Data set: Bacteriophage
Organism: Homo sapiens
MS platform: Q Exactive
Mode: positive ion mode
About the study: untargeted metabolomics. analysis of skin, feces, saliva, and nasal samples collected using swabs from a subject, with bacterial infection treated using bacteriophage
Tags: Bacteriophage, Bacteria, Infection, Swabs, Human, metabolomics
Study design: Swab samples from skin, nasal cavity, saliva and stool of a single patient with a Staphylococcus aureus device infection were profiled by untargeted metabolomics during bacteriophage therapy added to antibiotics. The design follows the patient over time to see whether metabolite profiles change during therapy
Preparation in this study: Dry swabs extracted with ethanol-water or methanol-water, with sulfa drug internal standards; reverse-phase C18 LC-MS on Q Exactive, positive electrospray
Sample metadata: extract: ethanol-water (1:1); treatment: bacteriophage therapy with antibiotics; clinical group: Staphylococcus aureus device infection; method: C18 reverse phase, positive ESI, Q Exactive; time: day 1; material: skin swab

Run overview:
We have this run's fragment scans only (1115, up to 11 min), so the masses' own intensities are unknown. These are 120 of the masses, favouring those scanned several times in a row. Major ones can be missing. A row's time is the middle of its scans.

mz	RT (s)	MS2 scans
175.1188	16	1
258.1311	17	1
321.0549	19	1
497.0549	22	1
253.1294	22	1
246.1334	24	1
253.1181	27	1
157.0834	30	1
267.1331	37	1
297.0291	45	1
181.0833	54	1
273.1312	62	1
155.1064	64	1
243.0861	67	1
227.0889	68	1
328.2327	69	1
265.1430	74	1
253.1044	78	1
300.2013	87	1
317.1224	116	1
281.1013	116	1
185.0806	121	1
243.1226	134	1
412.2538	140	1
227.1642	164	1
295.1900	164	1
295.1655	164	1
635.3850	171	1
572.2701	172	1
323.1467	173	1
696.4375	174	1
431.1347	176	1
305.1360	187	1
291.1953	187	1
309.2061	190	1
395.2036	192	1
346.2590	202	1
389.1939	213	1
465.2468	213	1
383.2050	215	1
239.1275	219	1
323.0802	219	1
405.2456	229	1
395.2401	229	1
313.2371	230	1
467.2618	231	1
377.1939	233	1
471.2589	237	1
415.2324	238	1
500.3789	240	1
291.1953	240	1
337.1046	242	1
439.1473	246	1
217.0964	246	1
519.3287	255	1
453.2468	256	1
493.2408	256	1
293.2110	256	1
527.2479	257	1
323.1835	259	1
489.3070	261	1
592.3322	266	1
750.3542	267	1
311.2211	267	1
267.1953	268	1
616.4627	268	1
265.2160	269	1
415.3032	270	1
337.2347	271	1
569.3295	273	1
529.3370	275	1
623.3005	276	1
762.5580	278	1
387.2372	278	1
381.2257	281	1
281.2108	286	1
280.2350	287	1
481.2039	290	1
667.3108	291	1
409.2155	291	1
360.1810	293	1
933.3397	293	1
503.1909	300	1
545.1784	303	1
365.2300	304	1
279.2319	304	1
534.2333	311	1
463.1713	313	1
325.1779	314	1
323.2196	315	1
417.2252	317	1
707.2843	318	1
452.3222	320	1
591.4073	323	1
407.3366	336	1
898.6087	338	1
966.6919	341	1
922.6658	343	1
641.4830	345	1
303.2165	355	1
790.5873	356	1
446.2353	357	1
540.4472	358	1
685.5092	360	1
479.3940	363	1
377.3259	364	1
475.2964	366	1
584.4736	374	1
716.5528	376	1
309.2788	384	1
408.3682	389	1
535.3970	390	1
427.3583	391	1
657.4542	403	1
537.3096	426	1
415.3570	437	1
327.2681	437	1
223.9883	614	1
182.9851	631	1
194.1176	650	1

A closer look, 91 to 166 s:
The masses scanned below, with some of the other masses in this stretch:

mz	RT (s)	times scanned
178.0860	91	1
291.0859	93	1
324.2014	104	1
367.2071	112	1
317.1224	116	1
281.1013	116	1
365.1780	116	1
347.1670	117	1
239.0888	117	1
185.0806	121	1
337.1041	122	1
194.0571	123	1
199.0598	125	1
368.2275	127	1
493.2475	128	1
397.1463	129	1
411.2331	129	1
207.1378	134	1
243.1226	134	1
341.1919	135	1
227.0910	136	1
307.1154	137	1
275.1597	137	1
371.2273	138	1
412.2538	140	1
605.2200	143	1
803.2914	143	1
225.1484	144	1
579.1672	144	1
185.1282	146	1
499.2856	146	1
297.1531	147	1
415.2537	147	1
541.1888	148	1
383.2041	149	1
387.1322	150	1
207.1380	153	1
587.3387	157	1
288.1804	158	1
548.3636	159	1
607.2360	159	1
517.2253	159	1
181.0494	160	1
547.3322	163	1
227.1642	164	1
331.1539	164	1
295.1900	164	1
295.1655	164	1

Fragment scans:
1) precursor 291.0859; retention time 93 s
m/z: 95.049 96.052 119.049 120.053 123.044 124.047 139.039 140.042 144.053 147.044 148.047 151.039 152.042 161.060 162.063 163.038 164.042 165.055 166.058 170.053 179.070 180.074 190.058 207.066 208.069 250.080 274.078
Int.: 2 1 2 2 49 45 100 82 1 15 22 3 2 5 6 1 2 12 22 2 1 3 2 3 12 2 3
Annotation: Likely epicatechin, Oc1cc(O)c2c(c1)OC(c1ccc(O)c(O)c1)C(O)C2 (C15H14O6, [M+H]+). Much of the strong signal is not assigned to this ion.

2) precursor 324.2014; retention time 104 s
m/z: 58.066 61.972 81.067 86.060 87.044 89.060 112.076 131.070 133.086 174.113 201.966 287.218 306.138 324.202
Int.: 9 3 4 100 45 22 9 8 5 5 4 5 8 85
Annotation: Best ion formula, uncertain: C14H30NO7+.
Possible structures for C14H29NO7 [M+H]+ (probability):
CC(=O)NCCOCCOCCOCCOCCOCCO, p=0.21
NCCCC(=O)OCCOCCOCCOCCOCCO (in silico), p=0.07
CC(=O)OCCOCCOCCOCCOCCOCCN, p=0.04
none of these, p=0.68
Fragment ions:
324.202: C14H30NO7+ precursor
174.113: C8H16NO3+ loss of C6H14O4
133.086: C6H13O3+ loss of C8H17NO4
131.070: C6H11O3+ loss of C8H19NO4
112.076: C6H10NO+
89.060: C4H9O2+
87.044: C4H7O2+
86.060: C4H8NO+
58.066: C3H8N+

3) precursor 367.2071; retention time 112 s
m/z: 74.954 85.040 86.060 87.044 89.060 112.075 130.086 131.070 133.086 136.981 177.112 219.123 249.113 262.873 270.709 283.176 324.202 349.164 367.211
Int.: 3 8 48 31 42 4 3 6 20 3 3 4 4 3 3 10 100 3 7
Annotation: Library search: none. Candidate ion formulas, none certain: C15H31N2O8+, score 0.66. Under C15H31N2O8+: fragments: 324.202 C14H30NO7+, 283.176 C12H27O7+, 219.123 C10H19O5+, 133.086 C6H13O3+, 131.070 C6H11O3+, 112.075 C6H10NO+, 89.060 C4H9O2+, 87.044 C4H7O2+, 86.060 C4H8NO+, 85.040 C3H5N2O+. Neutral losses: HNCO to 324.202.

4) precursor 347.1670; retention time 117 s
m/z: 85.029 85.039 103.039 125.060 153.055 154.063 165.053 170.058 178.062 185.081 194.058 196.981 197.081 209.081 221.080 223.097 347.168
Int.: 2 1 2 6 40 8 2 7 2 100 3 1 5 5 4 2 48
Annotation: Best ion formula, uncertain: C14H28NaO8+. This ion alone may not settle the call.
Fragment ions:
347.168: C14H28NaO8+ precursor
209.081: C11H13O4+
185.081: C9H13O4+
153.055: C8H9O3+
125.060: C7H9O2+

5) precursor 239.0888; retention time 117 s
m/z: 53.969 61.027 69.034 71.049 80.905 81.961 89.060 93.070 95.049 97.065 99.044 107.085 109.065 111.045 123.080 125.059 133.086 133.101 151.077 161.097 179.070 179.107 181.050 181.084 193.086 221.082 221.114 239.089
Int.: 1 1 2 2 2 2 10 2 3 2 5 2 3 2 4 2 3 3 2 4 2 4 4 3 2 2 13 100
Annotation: Likely formula C10H16O5 ([M+Na]+, ion C10H16NaO5+). A better scan would help confirm this.
Fragment ions:
239.089: C10H16NaO5+ precursor
181.084: C8H14NaO3+ loss of C2H2O2
179.070: C10H11O3+
133.086: C6H13O3+ loss of C4H3NaO2
125.059: C7H9O2+ loss of C3H7NaO3
123.080: C8H11O+ loss of C2H5NaO4
111.045: C6H7O2+ loss of C4H9NaO3
109.065: C7H9O+ loss of C3H7NaO4
107.085: C8H11+ loss of C2H5NaO5
99.044: C5H7O2+ loss of C5H9NaO3
97.065: C6H9O+ loss of C4H7NaO4
95.049: C6H7O+ loss of C4H9NaO4
93.070: C7H9+ loss of C3H7NaO5
89.060: C4H9O2+ loss of C6H7NaO3
71.049: C4H7O+ loss of C6H9NaO4
69.034: C4H5O+ loss of C6H11NaO4

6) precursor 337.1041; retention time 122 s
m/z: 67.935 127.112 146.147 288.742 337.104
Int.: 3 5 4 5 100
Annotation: Best ion formula, uncertain: C18H18NaO5+. This ion alone may not settle the call.

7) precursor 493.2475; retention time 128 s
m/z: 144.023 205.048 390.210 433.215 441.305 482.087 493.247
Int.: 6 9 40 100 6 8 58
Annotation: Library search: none. Candidate ion formulas, none certain: C24H37N4O5S+, score 0.10.

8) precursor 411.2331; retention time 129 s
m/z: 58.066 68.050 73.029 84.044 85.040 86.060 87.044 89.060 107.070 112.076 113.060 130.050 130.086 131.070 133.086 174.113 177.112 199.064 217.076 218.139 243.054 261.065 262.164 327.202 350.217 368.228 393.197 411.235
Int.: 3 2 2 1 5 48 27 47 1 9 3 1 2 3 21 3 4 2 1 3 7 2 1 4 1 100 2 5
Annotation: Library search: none. Candidate ion formulas, none certain: C17H35N2O9+, score 0.54. Under C17H35N2O9+: peaks explained: 368.228 C16H34NO8+, 177.112 C8H17O4+, 133.086 C6H13O3+, 112.076 C6H10NO+, 89.060 C4H9O2+, 87.044 C4H7O2+, 86.060 C4H8NO+, 85.040 C3H5N2O+. Neutral losses: HNCO to 368.228.

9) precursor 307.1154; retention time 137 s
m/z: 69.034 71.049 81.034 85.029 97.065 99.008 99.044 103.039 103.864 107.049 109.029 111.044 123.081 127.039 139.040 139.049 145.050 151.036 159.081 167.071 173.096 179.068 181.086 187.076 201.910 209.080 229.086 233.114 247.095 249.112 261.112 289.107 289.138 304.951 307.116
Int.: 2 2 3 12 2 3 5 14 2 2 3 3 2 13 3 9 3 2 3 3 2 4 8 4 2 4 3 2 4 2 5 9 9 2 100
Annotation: Best ion formula, uncertain: C14H20NaO6+. A better scan would help confirm this.
Possible structures for C14H20O6 [M+Na]+ (probability):
C=C(C)C(=O)OCCOC(=O)C1CCCCC1C(=O)O, p=0.13
none of these, p=0.87
Fragment ions:
307.116: C14H20NaO6+ precursor
249.112: C14H17O4+
233.114: C12H18NaO3+ loss of C2H2O3
229.086: C14H13O3+
209.080: C11H13O4+ loss of C3H7NaO2
187.076: C12H11O2+
181.086: C10H13O3+ loss of C4H7NaO3
179.068: C8H12NaO3+ loss of C6H8O3
173.096: C12H13O+
167.071: C9H11O3+ loss of C5H9NaO3
159.081: C11H11O+
151.036: C6H8NaO3+ loss of C8H12O3
145.050: C6H9O4+ loss of C8H11NaO2
139.040: C7H7O3+ loss of C7H13NaO3
127.039: C6H7O3+ loss of C8H13NaO3
123.081: C8H11O+ loss of C6H9NaO5
111.044: C6H7O2+ loss of C8H13NaO4
109.029: C6H5O2+ loss of C8H15NaO4
107.049: C7H7O+
103.039: C4H7O3+
99.044: C5H7O2+
99.008: C4H3O3+
97.065: C6H9O+
85.029: C4H5O2+
81.034: C5H5O+
71.049: C4H7O+
69.034: C4H5O+

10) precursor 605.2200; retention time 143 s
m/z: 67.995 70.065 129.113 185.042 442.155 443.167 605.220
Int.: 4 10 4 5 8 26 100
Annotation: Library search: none. No confident formula. Neutral losses: C6H10O5 to 443.167. Fragments with one fitting formula: 70.065 C4H8N+. Possible markers: 70.065 (proline immonium).

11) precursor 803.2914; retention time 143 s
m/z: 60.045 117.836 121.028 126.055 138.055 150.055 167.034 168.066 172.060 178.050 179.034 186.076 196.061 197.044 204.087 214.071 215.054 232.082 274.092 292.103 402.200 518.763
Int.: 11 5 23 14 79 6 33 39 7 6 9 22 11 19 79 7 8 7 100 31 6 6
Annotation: Likely formula C31H52N2O23 ([M+H-H2O]+, ion C31H51N2O22+). Class: Organooxygen compounds.
Fragment ions:
292.103: C11H18NO8+
274.092: C11H16NO7+
232.082: C9H14NO6+
215.054: C9H11O6+
214.071: C9H12NO5+
204.087: C8H14NO5+
197.044: C9H9O5+
196.061: C9H10NO4+
186.076: C8H12NO4+
179.034: C9H7O4+
178.050: C9H8NO3+
172.060: C7H10NO4+
168.066: C8H10NO3+
167.034: C8H7O4+
150.055: C8H8NO2+
138.055: C7H8NO2+
126.055: C6H8NO2+
121.028: C7H5O2+
60.045: C2H6NO+

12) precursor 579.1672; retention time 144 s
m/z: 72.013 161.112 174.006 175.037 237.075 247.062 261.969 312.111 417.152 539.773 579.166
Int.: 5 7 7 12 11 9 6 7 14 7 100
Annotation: The ion is C25H32NaO14+. A better scan would help confirm this.

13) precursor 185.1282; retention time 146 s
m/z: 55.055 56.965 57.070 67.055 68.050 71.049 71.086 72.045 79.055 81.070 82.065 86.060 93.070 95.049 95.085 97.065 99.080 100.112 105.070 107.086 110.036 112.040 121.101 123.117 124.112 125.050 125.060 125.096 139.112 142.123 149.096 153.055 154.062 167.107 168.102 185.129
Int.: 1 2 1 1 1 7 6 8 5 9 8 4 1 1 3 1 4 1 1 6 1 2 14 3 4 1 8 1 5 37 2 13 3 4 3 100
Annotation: Likely formula C9H16N2O2 ([M+H]+, ion C9H17N2O2+).
Fragment ions:
185.129: C9H17N2O2+ precursor
168.102: C9H14NO2+ loss of NH3
142.123: C8H16NO+ loss of HNCO
125.096: C8H13O+ loss of CH4N2O
125.060: C7H9O2+ loss of C2H8N2
124.112: C8H14N+ loss of CH3NO2
112.040: C5H6NO2+ loss of C4H11N
107.086: C8H11+ loss of CH6N2O2
99.080: C6H11O+ loss of C3H6N2O
95.085: C7H11+ loss of C2H6N2O2
86.060: C4H8NO+ loss of C5H9NO
82.065: C5H8N+ loss of C4H9NO2
81.070: C6H9+ loss of C3H8N2O2
79.055: C6H7+ loss of C3H10N2O2
72.045: C3H6NO+ loss of C6H11NO
71.086: C5H11+ loss of C4H6N2O2
71.049: C4H7O+ loss of C5H10N2O
68.050: C4H6N+ loss of C5H11NO2

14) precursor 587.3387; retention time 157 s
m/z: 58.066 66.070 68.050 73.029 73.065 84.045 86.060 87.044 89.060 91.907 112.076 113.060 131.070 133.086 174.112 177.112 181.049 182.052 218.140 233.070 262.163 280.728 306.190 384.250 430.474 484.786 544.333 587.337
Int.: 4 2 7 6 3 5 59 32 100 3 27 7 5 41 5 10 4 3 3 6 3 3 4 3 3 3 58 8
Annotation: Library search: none. Candidate ion formulas, none certain: C25H51N2O13+, score 0.18. Neutral losses: HNCO to 544.333. Fragments with one fitting formula: 133.086 C6H13O3+, 113.060 C6H9O2+, 112.076 C6H10NO+, 89.060 C4H9O2+, 87.044 C4H7O2+, 86.060 C4H8NO+, 84.045 C4H6NO+, 73.029 C3H5O2+, 68.050 C4H6N+. Possible markers: 133.086 (polyethylene glycol unit), 89.060 (polyethylene glycol unit).

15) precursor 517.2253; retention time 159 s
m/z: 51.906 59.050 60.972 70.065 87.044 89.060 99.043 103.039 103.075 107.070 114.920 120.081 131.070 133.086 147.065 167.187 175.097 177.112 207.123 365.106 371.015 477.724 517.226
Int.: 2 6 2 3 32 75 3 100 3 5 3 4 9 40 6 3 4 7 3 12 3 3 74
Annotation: Likely formula C22H38O12 ([M+Na]+, ion C22H38NaO12+).
Fragment ions:
517.226: C22H38NaO12+ precursor
365.106: C12H22NaO11+ loss of C10H16O
177.112: C8H17O4+
147.065: C6H11O4+
133.086: C6H13O3+
131.070: C6H11O3+
107.070: C4H11O3+
103.039: C4H7O3+
89.060: C4H9O2+
87.044: C4H7O2+
59.050: C3H7O+

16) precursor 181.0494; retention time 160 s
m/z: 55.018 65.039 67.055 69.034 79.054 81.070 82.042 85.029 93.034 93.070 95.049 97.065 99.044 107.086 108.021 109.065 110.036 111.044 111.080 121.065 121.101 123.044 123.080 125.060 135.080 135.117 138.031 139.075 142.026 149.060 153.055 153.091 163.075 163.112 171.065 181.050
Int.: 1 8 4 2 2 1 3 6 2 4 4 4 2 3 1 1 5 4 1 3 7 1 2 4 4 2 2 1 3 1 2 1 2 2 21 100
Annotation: Tentatively Syringic acid, COc1cc(C(=O)O)cc(OC)c1O (C9H10O5, [M+H-H2O]+).
Possible structures for C9H10O5 [M+H-H2O]+ (probability):
Syringic acid, COc1cc(C(=O)O)cc(OC)c1O, p=0.56
3-Hydroxy-4,5-dimethoxybenzoic acid, COc1cc(C(=O)O)cc(O)c1OC, p=0.05
none of these, p=0.39
Fragment ions:
181.050: C9H9O4+ precursor
153.055: C8H9O3+ loss of CO
142.026: C6H6O4+•
138.031: C7H6O3+•
125.060: C7H9O2+ loss of C2O2
123.044: C7H7O2+ loss of C2H2O2
111.044: C6H7O2+ loss of C3H2O2
110.036: C6H6O2+•
109.065: C7H9O+ loss of C2O3
99.044: C5H7O2+ loss of C4H2O2
97.065: C6H9O+ loss of C3O3
95.049: C6H7O+ loss of C3H2O3
93.070: C7H9+ loss of C2O4
93.034: C6H5O+ loss of C3H4O3
85.029: C4H5O2+ loss of C5H4O2
81.070: C6H9+ loss of C3O4
79.054: C6H7+ loss of C3H2O4
69.034: C4H5O+ loss of C5H4O3
67.055: C5H7+ loss of C4H2O4
65.039: C5H5+ loss of C4H4O4
55.018: C3H3O+ loss of C6H6O3

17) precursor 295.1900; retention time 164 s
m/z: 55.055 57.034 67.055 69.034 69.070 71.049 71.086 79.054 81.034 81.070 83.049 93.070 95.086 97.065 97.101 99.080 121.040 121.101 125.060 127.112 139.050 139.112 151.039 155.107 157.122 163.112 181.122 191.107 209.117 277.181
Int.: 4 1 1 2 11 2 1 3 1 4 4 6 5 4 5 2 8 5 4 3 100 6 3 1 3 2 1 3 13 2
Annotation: Best ion formula, uncertain: C17H27O4+. Much of the strong signal is not assigned to this ion.

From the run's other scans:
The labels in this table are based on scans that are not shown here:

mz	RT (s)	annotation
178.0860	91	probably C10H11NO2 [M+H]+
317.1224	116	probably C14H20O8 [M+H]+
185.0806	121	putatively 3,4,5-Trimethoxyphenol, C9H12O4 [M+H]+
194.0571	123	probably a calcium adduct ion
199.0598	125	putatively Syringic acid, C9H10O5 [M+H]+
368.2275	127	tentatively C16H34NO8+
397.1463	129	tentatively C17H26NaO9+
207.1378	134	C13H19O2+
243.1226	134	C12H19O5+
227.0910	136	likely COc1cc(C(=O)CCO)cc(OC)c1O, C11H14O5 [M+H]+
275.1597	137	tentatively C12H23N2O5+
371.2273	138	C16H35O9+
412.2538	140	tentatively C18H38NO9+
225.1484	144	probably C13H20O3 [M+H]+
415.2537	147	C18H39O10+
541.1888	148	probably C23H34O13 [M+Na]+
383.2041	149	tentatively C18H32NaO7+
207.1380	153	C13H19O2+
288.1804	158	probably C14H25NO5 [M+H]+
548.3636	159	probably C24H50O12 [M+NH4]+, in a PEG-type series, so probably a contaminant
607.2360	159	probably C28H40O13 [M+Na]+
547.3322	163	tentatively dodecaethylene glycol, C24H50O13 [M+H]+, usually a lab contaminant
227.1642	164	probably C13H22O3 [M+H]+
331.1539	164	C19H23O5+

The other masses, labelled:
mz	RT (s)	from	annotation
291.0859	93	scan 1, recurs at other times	likely epicatechin, C15H14O6 [M+H]+ (the spectrum may be mixed) (perhaps background, or a peak's tail)
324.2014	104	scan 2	tentatively C14H30NO7+
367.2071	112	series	likely an ethoxylated polymer, one of a series 44.026 Da apart in neutral mass
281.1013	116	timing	probably [M+H-2H2O]+ of the molecule that gives 317.1224 (C14H20O8)
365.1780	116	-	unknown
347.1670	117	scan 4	tentatively C14H28NaO8+
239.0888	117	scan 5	probably C10H16O5 [M+Na]+
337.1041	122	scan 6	tentatively C18H18NaO5+
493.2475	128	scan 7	unknown
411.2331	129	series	likely an ethoxylated polymer, one of a series 44.026 Da apart in neutral mass
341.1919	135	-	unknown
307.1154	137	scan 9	tentatively C14H20NaO6+
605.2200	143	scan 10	unknown
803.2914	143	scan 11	probably C31H52N2O23 [M+H-H2O]+
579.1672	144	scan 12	probably C25H32NaO14+
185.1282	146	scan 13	probably C9H16N2O2 [M+H]+
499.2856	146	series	likely an ethoxylated polymer, one of a series 44.026 Da apart in neutral mass
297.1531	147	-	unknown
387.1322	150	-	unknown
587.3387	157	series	likely an ethoxylated polymer, one of a series 44.026 Da apart in neutral mass
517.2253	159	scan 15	probably C22H38O12 [M+Na]+
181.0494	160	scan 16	tentatively Syringic acid, C9H10O5 [M+H-H2O]+
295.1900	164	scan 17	tentatively C17H27O4+ (the spectrum may be mixed)
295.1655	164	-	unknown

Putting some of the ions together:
- At 116 s, 2 masses probably come from one molecule, C14H20O8: 317.1224 [M+H]+ and 281.1013 [M+H-2H2O]+.